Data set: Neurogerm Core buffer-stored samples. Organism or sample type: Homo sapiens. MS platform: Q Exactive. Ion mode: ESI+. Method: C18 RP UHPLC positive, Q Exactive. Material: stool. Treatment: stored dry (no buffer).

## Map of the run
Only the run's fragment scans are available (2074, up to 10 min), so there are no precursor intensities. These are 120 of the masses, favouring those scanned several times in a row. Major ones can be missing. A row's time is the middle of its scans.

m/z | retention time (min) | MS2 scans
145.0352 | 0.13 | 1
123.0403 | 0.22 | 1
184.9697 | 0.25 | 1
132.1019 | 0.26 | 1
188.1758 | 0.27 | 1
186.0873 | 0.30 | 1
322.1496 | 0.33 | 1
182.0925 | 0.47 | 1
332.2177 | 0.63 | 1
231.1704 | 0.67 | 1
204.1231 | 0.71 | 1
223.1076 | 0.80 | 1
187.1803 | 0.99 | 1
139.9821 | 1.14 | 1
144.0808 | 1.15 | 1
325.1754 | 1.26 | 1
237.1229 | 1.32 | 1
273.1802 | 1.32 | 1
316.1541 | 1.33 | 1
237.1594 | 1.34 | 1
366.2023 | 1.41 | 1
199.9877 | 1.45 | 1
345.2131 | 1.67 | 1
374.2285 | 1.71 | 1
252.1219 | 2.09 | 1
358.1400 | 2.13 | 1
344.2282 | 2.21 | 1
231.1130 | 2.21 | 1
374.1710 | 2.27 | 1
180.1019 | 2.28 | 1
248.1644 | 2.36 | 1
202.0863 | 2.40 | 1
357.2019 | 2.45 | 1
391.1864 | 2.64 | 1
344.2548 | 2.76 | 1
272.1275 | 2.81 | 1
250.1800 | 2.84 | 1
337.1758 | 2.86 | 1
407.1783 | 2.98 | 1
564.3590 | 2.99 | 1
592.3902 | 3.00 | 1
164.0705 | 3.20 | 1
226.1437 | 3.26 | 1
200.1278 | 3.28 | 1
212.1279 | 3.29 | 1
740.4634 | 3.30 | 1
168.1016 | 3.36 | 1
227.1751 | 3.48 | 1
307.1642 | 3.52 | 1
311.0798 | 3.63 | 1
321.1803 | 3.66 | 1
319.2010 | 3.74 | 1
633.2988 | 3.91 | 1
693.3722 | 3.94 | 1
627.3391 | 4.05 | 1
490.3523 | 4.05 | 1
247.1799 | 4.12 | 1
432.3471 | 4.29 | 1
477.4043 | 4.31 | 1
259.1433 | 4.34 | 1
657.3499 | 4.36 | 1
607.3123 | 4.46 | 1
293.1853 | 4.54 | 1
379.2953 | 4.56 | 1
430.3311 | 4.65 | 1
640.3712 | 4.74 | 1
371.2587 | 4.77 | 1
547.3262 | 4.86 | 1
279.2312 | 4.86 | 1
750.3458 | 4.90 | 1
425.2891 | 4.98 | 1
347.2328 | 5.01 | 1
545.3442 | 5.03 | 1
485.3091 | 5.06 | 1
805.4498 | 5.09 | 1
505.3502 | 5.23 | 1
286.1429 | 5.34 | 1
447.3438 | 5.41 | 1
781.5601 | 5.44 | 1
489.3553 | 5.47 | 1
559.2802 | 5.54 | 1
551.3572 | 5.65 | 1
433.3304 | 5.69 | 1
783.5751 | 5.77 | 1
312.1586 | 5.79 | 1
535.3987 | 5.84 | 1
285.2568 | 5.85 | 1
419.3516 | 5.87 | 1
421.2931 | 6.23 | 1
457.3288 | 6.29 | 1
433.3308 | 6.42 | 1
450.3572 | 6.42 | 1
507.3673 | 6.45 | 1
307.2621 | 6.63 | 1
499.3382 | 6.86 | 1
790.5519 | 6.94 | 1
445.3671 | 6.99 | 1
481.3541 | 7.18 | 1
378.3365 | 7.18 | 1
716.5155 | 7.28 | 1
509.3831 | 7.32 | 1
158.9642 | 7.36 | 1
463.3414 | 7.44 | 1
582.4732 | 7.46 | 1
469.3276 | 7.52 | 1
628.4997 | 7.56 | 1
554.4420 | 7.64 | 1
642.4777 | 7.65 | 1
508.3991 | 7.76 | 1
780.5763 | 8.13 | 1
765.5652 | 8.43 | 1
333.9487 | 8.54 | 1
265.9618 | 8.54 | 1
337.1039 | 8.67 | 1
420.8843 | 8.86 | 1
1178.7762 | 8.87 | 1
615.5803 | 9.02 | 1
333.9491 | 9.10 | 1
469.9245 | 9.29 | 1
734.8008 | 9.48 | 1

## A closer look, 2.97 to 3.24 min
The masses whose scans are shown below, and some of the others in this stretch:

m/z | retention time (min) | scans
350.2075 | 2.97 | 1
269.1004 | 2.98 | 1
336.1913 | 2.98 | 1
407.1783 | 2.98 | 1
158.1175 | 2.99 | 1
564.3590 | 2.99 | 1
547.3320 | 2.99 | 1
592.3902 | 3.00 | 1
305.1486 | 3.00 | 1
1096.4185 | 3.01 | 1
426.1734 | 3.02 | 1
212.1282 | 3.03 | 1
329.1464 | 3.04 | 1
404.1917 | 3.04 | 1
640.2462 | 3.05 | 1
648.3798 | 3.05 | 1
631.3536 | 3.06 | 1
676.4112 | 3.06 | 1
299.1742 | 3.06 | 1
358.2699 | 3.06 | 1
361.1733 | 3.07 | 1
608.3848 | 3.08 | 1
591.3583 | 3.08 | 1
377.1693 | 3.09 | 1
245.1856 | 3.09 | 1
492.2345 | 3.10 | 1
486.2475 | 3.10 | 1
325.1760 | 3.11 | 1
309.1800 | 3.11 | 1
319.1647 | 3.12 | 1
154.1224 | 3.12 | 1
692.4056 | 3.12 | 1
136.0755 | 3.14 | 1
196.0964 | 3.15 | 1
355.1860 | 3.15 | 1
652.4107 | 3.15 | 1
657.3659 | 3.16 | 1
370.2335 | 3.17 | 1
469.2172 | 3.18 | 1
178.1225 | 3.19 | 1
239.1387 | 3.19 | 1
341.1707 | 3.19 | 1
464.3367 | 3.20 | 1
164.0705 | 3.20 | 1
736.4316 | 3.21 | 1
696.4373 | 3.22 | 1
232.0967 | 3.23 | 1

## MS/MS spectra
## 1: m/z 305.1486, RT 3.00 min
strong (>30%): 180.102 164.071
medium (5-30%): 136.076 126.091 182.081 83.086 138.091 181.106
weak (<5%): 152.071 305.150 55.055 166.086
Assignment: Fragments: 180.102 C10H14NO2+, 164.071 C9H10NO2+. Best ion formula, uncertain: C16H21N2O4+.

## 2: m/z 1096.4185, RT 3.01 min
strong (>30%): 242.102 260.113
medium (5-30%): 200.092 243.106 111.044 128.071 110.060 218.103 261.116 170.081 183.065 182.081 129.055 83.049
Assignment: Low-mass fragments fit 129.055 C6H9O3+, 128.071 C6H10NO2+, 111.044 C6H7O2+, 110.060 C6H8NO+, 83.049 C5H7O+.

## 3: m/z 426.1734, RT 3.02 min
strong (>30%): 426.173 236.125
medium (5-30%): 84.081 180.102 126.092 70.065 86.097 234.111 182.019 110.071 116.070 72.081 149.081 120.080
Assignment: Tentative formulas, best first: C18H29NNaO9+ 0.40. Low-mass fragments fit 126.092 C7H12NO+, 110.071 C5H8N3+, 86.097 C5H12N+, 84.081 C5H10N+, 70.065 C4H8N+. Possible markers: 110.071 (histidine immonium), 86.097 (leucine or isoleucine immonium), 84.081 (lysine or pipecolate immonium).

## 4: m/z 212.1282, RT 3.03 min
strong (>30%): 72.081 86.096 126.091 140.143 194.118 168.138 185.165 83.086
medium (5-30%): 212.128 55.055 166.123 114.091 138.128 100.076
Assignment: Assigned ions: 140.143 C9H18N+, 126.091 C7H12NO+, 86.096 C5H12N+, 72.081 C4H10N+. Ion formula C11H18NO3+; adduct and structure open.

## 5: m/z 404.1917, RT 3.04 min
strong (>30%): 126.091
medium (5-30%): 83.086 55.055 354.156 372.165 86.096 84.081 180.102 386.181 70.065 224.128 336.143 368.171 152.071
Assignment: Fragments: 354.156 C17H24NO7+, 126.091 C7H12NO+, 83.086 C6H11+, 55.055 C4H7+. Best ion formula, uncertain: C18H30NO9+.

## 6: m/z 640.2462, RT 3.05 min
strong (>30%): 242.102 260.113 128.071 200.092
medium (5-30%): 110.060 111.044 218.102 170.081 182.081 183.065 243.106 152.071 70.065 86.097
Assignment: Tentative formulas, best first: C26H42NO17+ 0.53. If C26H42NO17+: peaks explained: 260.113 C11H18NO6+, 242.102 C11H16NO5+, 218.102 C9H16NO5+, 200.092 C9H14NO4+, 170.081 C8H12NO3+, 111.044 C6H7O2+.

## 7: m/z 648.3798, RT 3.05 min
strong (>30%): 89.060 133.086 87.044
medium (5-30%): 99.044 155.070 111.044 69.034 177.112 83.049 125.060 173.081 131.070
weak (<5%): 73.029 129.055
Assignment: Assigned product ions: 133.086 C6H13O3+, 89.060 C4H9O2+, 87.044 C4H7O2+. Ion C28H58NO15+, likely [M+NH4]+ of C28H54O15; structure open.
Candidates for C28H54O15 [M+NH4]+, with the chance of each:
OCCOCCOCCOCCOCCOCCOC1COC2C(OCCOCCOCCOCCOCCO)COC12 (in silico), p=14%
something else, p=86%

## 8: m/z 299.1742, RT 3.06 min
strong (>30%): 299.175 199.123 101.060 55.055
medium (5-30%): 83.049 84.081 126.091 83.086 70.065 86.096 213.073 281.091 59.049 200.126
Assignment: Tentative formulas, best first: C18H23N2O2+ 0.25. Low-mass fragments fit 101.060 C5H9O2+, 84.081 C5H10N+, 83.086 C6H11+, 83.049 C5H7O+, 55.055 C4H7+. Possible markers: 84.081 (lysine or pipecolate immonium).

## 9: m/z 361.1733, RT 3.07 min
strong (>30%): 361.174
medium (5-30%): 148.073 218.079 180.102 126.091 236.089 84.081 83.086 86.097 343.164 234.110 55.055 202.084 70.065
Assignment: Peaks explained: 218.079 C10H13NNaO3+, 180.102 C10H14NO2+, 148.073 C7H11NNaO+. Best ion formula, uncertain: C17H26N2NaO5+.

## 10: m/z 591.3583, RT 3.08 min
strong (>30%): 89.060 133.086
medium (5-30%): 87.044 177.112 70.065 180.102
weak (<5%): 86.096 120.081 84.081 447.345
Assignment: Peaks explained: 177.112 C8H17O4+, 133.086 C6H13O3+, 89.060 C4H9O2+, 87.044 C4H7O2+. C26H54O14, [M+H]+: HO-PEG13-OH or an isomer (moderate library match). OCCOCCOCCOCCOCCOCCOCCOCCOCCOCCOCCOCCOCCO

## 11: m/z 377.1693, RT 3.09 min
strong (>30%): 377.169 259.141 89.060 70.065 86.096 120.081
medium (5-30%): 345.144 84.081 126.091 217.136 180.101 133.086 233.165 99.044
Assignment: Tentative formulas, best first: C19H25N2O6+ 0.42. Mass differences fit CH4O to 345.144. Low-mass fragments fit 120.081 C8H10N+, 89.060 C4H9O2+, 86.096 C5H12N+, 84.081 C5H10N+, 70.065 C4H8N+. Possible markers: 120.081 (phenylalanine immonium), 89.060 (polyethylene glycol unit), 86.096 (leucine or isoleucine immonium).

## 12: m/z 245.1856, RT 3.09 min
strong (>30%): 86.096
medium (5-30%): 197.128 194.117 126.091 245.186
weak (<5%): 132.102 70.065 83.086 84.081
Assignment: Fragments: 132.102 C6H14NO2+, 86.096 C5H12N+, 84.081 C5H10N+, 70.065 C4H8N+. [M+H]+ of C12H24N2O3. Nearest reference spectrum Leucylleucine, CC(C)CC(N)C(=O)NC(CC(C)C)C(=O)O; the fit is partial, so an isomer is as likely. Could also be H-Leu-Ile-OH (CCC(C)C(NC(=O)C(N)CC(C)C)C(=O)O).

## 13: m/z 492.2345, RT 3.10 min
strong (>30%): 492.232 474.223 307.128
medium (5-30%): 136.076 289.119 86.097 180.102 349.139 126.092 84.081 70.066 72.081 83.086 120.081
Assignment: Tentative formulas, best first: C24H34N3O8+ 0.36; C20H40NNaO9P+ 0.09. Mass differences fit H2O to 474.223. Low-mass fragments fit 126.092 C7H12NO+, 86.097 C5H12N+, 84.081 C5H10N+, 72.081 C4H10N+, 70.066 C4H8N+. Possible markers: 86.097 (leucine or isoleucine immonium), 84.081 (lysine or pipecolate immonium), 70.066 (proline immonium).

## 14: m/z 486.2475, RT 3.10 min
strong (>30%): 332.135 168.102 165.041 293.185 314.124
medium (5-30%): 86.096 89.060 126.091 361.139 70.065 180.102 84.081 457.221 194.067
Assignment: Low-mass fragments fit 89.060 C4H9O2+, 86.096 C5H12N+, 84.081 C5H10N+, 70.065 C4H8N+. Possible markers: 89.060 (polyethylene glycol unit), 86.096 (leucine or isoleucine immonium), 84.081 (lysine or pipecolate immonium).

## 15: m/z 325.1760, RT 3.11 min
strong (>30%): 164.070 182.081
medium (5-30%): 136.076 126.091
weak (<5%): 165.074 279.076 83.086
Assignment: Best ion formula, uncertain: C16H25N2O5+. This spectrum alone may not be enough to confirm it.

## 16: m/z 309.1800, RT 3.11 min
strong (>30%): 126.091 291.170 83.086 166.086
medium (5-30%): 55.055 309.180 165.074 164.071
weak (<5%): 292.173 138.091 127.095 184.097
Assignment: Best ion formula, uncertain: C16H25N2O4+. A better scan would help confirm this.

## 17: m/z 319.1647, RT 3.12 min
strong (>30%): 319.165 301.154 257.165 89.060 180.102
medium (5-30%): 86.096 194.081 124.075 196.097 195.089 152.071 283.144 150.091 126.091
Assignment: Peaks explained: 301.154 C17H21N2O3+, 257.165 C16H21N2O+, 194.081 C10H12NO3+, 180.102 C10H14NO2+, 124.075 C7H10NO+, 86.096 C5H12N+. Ion C17H23N2O4+, likely [M+H]+ of C17H22N2O4; structure open.

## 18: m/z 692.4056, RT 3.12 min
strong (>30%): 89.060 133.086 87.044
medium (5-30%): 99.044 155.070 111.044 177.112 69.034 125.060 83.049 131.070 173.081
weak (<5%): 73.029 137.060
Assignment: Fragment formulas: 133.086 C6H13O3+, 99.044 C5H7O2+, 89.060 C4H9O2+, 87.044 C4H7O2+. Ion C30H62NO16+, likely [M+NH4]+ of C30H58O16; structure open.

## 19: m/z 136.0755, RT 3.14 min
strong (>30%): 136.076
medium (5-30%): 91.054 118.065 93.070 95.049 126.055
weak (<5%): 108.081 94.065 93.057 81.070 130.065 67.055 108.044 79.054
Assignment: Assigned product ions: 118.065 C8H8N+, 93.070 C7H9+, 91.054 C7H7+. Ion formula C8H10NO+; adduct and structure open. May be an in-source fragment.

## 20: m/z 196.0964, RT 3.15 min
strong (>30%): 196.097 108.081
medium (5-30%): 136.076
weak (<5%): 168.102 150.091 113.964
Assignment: Assigned product ions: 168.102 C9H14NO2+, 136.076 C8H10NO+, 108.081 C7H10N+. Ion formula C10H14NO3+; adduct and structure open.

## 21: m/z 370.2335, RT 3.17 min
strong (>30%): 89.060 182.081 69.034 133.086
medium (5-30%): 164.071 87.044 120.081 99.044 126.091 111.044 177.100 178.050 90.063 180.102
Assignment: Best ion formula, uncertain: C18H32N3O5+. This ion alone may not settle the call.

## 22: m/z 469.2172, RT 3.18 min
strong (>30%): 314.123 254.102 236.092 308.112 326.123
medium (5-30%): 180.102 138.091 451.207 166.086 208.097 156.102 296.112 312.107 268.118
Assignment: Assigned product ions: 314.123 C14H20NO7+, 308.112 C15H18NO6+, 254.102 C12H16NO5+, 236.092 C12H14NO4+. Ion C22H33N2O9+, likely [M+H]+ of C22H32N2O9; structure open.

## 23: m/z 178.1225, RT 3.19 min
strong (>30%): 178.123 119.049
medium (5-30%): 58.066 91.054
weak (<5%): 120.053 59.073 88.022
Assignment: Fragment formulas: 119.049 C8H7O+, 91.054 C7H7+, 58.066 C3H8N+. Ion formula C11H16NO+; adduct and structure open.
Candidates for C11H16NO [M]+, with the chance of each:
(3-formylphenyl)methyl-trimethylazanium, C[N+](C)(C)Cc1cccc(C=O)c1, p=34%
(2-formylphenyl)methyl-trimethylazanium, C[N+](C)(C)Cc1ccccc1C=O, p=27%
trimethyl(phenacyl)azanium, C[N+](C)(C)CC(=O)c1ccccc1, p=16%
(4-formylphenyl)methyl-trimethylazanium, C[N+](C)(C)Cc1ccc(C=O)cc1, p=4%
something else, p=19%

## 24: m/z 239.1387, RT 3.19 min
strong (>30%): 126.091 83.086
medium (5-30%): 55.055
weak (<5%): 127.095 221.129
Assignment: Ion formula C12H19N2O3+; adduct and structure open.

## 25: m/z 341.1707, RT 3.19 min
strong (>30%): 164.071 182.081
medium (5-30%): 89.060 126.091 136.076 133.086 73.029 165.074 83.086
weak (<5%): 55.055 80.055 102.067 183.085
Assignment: Best ion formula, uncertain: C16H25N2O6+. This spectrum alone may not be enough to confirm it.

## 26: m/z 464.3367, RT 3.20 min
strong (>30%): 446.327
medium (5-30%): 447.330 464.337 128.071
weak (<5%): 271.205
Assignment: Assigned product ions: 446.327 C27H44NO4+, 128.071 C6H10NO2+. Ion C27H46NO5+, likely [M+H]+ of C27H45NO5; structure open.
Candidates for C27H45NO5 [M+H]+, with the chance of each:
CC1CCC2N(C1)CC1C(C(O)CC3(O)C1CC1C3CC(O)C3CC(O)CCC31C)C2(C)O, p=18%
something else, p=82%

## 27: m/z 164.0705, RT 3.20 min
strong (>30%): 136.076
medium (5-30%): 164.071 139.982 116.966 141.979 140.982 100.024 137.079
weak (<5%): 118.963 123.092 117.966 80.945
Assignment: Ion formula C9H10NO2+; adduct and structure open. This ion alone may not settle the call.

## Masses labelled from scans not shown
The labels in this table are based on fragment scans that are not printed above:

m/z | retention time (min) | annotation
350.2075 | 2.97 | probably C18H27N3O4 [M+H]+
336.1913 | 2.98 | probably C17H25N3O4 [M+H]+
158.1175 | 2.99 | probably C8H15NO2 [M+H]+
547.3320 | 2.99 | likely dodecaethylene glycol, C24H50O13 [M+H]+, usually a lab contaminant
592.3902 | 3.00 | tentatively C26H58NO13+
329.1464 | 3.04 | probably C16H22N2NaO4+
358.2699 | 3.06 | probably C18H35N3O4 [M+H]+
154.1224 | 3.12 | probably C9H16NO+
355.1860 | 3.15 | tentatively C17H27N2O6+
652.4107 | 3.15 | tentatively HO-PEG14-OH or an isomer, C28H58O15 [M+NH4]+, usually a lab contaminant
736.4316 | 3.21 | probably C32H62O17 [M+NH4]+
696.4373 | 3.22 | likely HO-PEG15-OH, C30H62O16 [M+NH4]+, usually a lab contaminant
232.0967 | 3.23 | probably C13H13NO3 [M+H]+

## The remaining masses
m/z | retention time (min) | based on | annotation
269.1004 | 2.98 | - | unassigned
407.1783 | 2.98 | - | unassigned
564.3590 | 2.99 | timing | probably [M+NH4]+ of the molecule that gives 547.3320 (likely dodecaethylene glycol), usually a lab contaminant
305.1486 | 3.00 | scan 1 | tentatively C16H21N2O4+
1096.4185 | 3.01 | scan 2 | unassigned
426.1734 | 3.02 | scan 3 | unassigned
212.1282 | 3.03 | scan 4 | C11H18NO3+
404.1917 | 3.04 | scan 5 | tentatively C18H30NO9+
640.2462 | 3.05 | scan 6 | unassigned
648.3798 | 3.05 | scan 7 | probably C28H54O15 [M+NH4]+, in a PEG-type series, so probably a contaminant
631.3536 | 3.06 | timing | probably [M+H]+ of the molecule that gives 648.3798 (C28H54O15), in a PEG-type series, so probably a contaminant
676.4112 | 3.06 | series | likely a PEG-type polymer or detergent, in a series 44.026 Da apart in neutral mass
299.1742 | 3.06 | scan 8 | unassigned
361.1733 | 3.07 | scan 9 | tentatively C17H26N2NaO5+
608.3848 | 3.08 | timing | probably [M+NH4]+ of the molecule that gives 591.3583 (tentatively HO-PEG13-OH or an isomer), usually a lab contaminant
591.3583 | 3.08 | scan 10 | tentatively HO-PEG13-OH or an isomer, C26H54O14 [M+H]+, usually a lab contaminant
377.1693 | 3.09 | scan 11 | unassigned
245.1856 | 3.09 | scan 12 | tentatively Leucylleucine or an isomer, C12H24N2O3 [M+H]+
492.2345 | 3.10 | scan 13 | unassigned
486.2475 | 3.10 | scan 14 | unassigned
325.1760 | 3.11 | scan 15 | tentatively C16H25N2O5+
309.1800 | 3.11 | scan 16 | tentatively C16H25N2O4+
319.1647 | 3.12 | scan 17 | probably C17H22N2O4 [M+H]+
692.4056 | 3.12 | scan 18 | probably C30H58O16 [M+NH4]+, in a PEG-type series, so probably a contaminant
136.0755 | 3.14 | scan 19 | C8H10NO+
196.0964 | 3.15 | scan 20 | C10H14NO3+
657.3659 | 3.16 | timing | probably [M+Na]+ of the molecule that gives 652.4107 (tentatively HO-PEG14-OH or an isomer), usually a lab contaminant
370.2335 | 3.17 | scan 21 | tentatively C18H32N3O5+
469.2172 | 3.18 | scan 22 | probably C22H32N2O9 [M+H]+
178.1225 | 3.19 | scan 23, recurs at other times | C11H16NO+ (perhaps background, or a peak's tail)
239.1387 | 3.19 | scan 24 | C12H19N2O3+
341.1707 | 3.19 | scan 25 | tentatively C16H25N2O6+
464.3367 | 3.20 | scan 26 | probably C27H45NO5 [M+H]+
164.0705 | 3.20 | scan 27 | probably C9H10NO2+

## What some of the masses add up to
- At 2.99 min, 2 masses probably come from one molecule, likely dodecaethylene glycol (C24H50O13), usually a lab contaminant: 547.3320 [M+H]+ and 564.3590 [M+NH4]+.
- At 3.05 min, 2 masses probably come from one molecule, C28H54O15, in a PEG-type series, so probably a contaminant: 648.3798 [M+NH4]+ and 631.3536 [M+H]+.
- At 3.08 min, 2 masses probably come from one molecule, tentatively HO-PEG13-OH or an isomer (C26H54O14), usually a lab contaminant: 591.3583 [M+H]+ and 608.3848 [M+NH4]+.
- At 3.15 min, 2 masses probably come from one molecule, tentatively HO-PEG14-OH or an isomer (C28H58O15), usually a lab contaminant: 652.4107 [M+NH4]+ and 657.3659 [M+Na]+.